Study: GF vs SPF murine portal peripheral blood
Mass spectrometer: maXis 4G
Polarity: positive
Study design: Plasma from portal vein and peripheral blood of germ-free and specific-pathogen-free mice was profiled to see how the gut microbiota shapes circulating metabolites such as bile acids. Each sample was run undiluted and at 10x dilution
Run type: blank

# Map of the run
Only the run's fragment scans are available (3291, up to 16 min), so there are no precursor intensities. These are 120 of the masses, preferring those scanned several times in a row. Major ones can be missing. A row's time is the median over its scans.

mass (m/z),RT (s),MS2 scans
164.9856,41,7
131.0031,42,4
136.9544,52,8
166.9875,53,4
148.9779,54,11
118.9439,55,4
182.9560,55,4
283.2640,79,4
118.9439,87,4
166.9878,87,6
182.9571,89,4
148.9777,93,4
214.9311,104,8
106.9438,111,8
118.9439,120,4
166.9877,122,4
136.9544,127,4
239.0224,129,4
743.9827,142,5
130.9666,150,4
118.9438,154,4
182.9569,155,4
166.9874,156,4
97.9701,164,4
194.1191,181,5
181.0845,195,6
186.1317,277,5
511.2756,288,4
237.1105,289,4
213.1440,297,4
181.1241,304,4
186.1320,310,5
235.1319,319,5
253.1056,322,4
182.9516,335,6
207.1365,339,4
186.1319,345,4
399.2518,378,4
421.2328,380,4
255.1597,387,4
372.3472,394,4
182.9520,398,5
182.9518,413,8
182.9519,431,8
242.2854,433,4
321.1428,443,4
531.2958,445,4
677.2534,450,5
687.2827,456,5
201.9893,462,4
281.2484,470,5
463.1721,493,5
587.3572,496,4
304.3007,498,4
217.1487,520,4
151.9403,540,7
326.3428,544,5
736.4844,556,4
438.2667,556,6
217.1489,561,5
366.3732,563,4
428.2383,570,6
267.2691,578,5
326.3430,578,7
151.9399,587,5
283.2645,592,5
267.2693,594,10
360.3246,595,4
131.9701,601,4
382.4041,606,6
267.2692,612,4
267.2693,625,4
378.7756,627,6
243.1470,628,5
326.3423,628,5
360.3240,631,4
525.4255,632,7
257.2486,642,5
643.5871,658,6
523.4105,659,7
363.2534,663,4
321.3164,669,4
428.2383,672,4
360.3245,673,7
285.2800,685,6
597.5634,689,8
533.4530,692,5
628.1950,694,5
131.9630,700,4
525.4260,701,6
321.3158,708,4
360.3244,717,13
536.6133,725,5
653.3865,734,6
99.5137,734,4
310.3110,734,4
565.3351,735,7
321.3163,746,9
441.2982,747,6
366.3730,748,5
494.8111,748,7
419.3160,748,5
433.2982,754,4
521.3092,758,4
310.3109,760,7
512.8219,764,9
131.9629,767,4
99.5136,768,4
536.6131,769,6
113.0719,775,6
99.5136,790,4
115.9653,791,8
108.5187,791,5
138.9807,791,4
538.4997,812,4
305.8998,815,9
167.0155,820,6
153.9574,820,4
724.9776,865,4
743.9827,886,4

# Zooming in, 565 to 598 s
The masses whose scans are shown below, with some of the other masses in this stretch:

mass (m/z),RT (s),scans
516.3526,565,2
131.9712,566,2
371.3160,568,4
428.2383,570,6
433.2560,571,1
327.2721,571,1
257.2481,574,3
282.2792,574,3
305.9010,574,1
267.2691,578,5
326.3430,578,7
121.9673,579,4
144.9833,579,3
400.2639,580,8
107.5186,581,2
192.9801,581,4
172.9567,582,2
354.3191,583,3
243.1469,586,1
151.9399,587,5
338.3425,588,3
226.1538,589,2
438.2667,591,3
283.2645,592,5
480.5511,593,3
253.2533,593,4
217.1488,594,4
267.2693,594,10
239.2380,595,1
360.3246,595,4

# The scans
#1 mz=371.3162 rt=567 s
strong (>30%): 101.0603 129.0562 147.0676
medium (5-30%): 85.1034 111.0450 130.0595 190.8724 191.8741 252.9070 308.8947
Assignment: Composition C22H43O4+; not identified further.
Annotated peaks:
- 101.0603 C5H9O2+
- 111.0450 C6H7O2+
- 129.0562 C6H9O3+

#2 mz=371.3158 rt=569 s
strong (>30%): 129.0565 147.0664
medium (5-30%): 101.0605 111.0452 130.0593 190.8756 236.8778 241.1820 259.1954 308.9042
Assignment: Composition C22H43O4+; not identified further. This scan alone may not settle the call.
Annotated peaks:
- 101.0605 C5H9O2+
- 111.0452 C6H7O2+
- 129.0565 C6H9O3+
- 147.0664 C6H11O4+
- 241.1820 C14H25O3+

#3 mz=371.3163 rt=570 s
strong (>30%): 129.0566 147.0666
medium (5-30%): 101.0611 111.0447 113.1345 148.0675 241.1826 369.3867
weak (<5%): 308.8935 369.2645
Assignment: Composition C22H43O4+; not identified further. This scan alone may not settle the call.
Annotated peaks:
- 101.0611 C5H9O2+
- 111.0447 C6H7O2+
- 129.0566 C6H9O3+
- 147.0666 C6H11O4+
- 241.1826 C14H25O3+

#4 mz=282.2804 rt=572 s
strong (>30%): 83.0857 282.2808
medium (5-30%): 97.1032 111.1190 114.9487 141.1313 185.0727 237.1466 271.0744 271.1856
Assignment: Tentative composition C18H36NO+. This scan alone may not settle the call. Some main peaks are unassigned, so the spectrum may be mixed.

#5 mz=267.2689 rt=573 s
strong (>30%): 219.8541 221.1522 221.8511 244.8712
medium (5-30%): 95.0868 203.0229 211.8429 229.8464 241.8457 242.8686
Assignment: Tentative composition C18H35O+. This scan alone may not settle the call. Some main peaks are unassigned, so the spectrum may be mixed.

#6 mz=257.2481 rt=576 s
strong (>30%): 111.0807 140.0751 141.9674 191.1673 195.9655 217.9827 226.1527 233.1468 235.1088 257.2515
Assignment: Tentative composition C16H33O2+. Some main peaks are unassigned, so the spectrum may be mixed.

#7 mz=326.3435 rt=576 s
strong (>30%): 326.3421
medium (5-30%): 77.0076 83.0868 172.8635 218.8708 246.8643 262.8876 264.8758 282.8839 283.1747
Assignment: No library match. No formula scored well.

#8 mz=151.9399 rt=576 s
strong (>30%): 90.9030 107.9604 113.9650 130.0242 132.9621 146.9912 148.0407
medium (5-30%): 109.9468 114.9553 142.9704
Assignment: Reads as inorganic or metal-containing ion.

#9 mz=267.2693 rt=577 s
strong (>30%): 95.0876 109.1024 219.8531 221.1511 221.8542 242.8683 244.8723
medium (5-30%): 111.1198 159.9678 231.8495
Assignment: Tentative composition C18H35O+. This scan alone may not settle the call. Some main peaks are unassigned, so the spectrum may be mixed.

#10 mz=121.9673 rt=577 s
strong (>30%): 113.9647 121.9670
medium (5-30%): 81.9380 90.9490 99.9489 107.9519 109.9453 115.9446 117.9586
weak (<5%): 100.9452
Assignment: Reads as inorganic or metal-containing ion.

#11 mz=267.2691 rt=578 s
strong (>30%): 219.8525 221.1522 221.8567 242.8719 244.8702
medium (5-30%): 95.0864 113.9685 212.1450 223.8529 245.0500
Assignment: Tentative composition C18H35O+. This scan alone may not settle the call. Some main peaks are unassigned, so the spectrum may be mixed.

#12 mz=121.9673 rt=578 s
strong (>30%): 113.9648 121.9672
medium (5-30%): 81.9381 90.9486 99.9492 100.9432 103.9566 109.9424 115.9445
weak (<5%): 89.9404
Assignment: Reads as inorganic or metal-containing ion.

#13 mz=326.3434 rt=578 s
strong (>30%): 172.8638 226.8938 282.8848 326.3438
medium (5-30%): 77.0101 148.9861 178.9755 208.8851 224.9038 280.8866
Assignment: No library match. No formula scored well.

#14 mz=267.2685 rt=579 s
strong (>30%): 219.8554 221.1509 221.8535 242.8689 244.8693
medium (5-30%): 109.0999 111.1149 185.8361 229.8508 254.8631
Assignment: Tentative composition C18H35O+. Some main peaks are unassigned, so the spectrum may be mixed.

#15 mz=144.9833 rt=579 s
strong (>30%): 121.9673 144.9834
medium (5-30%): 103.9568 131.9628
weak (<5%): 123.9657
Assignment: Tentative composition C5H2N2NaS+. This spectrum alone may not be enough to confirm it. Some main peaks are unassigned, so the spectrum may be mixed.

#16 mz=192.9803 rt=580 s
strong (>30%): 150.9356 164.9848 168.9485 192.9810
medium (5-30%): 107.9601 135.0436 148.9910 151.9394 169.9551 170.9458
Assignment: Reads as inorganic or metal-containing ion.

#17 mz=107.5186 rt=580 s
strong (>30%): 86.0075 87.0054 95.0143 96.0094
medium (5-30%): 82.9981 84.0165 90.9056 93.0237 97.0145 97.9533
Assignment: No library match. No formula scored well.

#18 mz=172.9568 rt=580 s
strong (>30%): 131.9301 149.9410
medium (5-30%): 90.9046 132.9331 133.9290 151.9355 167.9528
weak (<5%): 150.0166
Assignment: Reads as inorganic or metal-containing ion.

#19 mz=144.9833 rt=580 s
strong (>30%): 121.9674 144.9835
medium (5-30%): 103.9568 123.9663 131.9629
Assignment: Tentative composition C5H2N2NaS+. This spectrum alone may not be enough to confirm it. Some main peaks are unassigned, so the spectrum may be mixed.

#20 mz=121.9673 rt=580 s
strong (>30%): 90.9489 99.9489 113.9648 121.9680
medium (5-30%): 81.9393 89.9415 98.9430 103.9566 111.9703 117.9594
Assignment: Reads as inorganic or metal-containing ion.

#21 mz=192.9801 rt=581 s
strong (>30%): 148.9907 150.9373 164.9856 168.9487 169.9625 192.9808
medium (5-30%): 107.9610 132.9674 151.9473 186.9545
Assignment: Reads as inorganic or metal-containing ion.

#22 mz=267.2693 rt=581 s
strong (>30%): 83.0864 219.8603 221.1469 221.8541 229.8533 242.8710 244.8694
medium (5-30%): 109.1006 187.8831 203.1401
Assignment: Tentative composition C18H35O+. This scan alone may not settle the call. Some main peaks are unassigned, so the spectrum may be mixed.

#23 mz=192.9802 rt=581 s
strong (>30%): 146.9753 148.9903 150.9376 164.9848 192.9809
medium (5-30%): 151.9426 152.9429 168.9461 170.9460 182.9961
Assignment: Reads as inorganic or metal-containing ion.

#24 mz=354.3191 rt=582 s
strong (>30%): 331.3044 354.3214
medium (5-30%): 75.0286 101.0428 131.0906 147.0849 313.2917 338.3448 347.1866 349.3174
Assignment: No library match. No formula scored well.

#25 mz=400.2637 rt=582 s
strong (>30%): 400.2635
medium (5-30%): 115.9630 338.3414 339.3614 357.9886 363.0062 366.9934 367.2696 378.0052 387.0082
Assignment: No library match. No formula scored well.

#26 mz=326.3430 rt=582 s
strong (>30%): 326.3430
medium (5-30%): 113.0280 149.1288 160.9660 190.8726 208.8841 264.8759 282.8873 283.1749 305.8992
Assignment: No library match. No formula scored well.

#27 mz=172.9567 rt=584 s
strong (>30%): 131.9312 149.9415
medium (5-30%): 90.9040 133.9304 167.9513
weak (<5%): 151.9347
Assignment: Reads as inorganic or metal-containing ion.

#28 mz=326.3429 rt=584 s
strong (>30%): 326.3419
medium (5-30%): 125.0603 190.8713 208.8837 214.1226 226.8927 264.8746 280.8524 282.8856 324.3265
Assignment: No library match. No formula scored well.

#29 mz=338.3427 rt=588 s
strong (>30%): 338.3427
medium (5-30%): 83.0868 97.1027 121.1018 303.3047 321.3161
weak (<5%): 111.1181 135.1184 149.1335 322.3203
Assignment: Composition C22H44NO+; not identified further. Class: Fatty Acyls.
Annotated peaks:
- 83.0868 C6H11+
- 97.1027 C7H13+
- 111.1181 C8H15+
- 121.1018 C9H13+
- 135.1184 C10H15+
- 149.1335 C11H17+
- 321.3161 C22H41O+ (NH3 lost)
- 338.3427 C22H44NO+ (precursor)

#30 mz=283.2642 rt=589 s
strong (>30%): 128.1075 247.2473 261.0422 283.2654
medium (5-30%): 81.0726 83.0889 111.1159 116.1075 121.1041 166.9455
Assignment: Tentative composition C18H35O2+. Some main peaks are unassigned, so the spectrum may be mixed.

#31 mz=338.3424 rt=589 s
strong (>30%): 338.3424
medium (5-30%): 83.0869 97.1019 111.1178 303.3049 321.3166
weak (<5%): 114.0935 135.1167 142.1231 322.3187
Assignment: C22H44NO+; most likely C22H43NO as [M+H]+. No structure assigned. Class: Fatty Acyls.
Annotated peaks:
- 83.0869 C6H11+
- 97.1019 C7H13+
- 111.1178 C8H15+
- 142.1231 C8H16NO+
- 321.3166 C22H41O+ (NH3 lost)
- 338.3424 C22H44NO+ (precursor)

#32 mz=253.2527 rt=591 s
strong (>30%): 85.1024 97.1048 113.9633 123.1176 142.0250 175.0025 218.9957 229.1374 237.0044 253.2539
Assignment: Tentative composition C17H33O+. Some main peaks are unassigned, so the spectrum may be mixed.

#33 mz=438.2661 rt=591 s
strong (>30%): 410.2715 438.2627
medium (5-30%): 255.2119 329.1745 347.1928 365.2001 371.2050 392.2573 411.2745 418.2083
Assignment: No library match. Candidate ion formulas, none certain: C27H36NO4+ 0.17.

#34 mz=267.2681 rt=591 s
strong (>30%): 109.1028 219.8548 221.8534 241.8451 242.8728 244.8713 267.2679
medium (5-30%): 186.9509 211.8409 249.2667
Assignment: Tentative composition C18H35O+. Some main peaks are unassigned, so the spectrum may be mixed.

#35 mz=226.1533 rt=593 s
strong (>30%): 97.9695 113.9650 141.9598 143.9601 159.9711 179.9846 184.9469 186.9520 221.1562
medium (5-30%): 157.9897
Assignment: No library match. No formula scored well.

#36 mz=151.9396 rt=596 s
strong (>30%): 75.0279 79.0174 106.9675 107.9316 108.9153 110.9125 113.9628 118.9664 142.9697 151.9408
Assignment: Reads as inorganic or metal-containing ion.

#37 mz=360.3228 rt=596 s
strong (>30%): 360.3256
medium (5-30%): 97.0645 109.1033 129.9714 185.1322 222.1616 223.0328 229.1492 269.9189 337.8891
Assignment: Tentative composition C22H43NNaO+. Another ion of the same compound would help confirm this.

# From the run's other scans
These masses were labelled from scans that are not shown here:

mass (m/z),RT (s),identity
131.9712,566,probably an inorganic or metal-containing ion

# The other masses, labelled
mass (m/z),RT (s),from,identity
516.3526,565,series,"likely a PEG-type polymer or detergent, in a series with steps of C2H4O"
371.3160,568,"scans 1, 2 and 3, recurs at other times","C22H43O4+ (perhaps background, or a peak's tail)"
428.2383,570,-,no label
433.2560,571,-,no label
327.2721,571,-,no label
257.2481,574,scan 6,tentatively C16H33O2+ (the spectrum may be mixed)
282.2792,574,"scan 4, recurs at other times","tentatively C18H36NO+ (the spectrum may be mixed) (perhaps background, or a peak's tail)"
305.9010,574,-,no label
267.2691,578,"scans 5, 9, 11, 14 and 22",tentatively C18H35O+ (the spectrum may be mixed)
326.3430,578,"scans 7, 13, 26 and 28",no label
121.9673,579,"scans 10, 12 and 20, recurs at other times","probably an inorganic or metal-containing ion (perhaps background, or a peak's tail)"
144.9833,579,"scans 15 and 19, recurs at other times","tentatively C5H2N2NaS+ (the spectrum may be mixed) (perhaps background, or a peak's tail)"
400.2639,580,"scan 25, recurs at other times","no label (perhaps background, or a peak's tail)"
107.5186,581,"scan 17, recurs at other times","no label (perhaps background, or a peak's tail)"
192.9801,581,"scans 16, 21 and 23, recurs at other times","probably an inorganic or metal-containing ion (perhaps background, or a peak's tail)"
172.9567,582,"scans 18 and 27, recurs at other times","probably an inorganic or metal-containing ion (perhaps background, or a peak's tail)"
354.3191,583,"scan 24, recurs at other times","no label (perhaps background, or a peak's tail)"
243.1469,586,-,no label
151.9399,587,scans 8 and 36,probably an inorganic or metal-containing ion
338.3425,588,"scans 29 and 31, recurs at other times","probably C22H43NO [M+H]+ (perhaps background, or a peak's tail)"
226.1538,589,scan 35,no label
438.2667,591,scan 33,no label
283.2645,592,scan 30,tentatively C18H35O2+ (the spectrum may be mixed)
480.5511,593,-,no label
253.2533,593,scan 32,tentatively C17H33O+ (the spectrum may be mixed)
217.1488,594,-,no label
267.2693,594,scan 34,tentatively C18H35O+ (the spectrum may be mixed)
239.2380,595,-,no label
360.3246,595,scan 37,tentatively C22H43NNaO+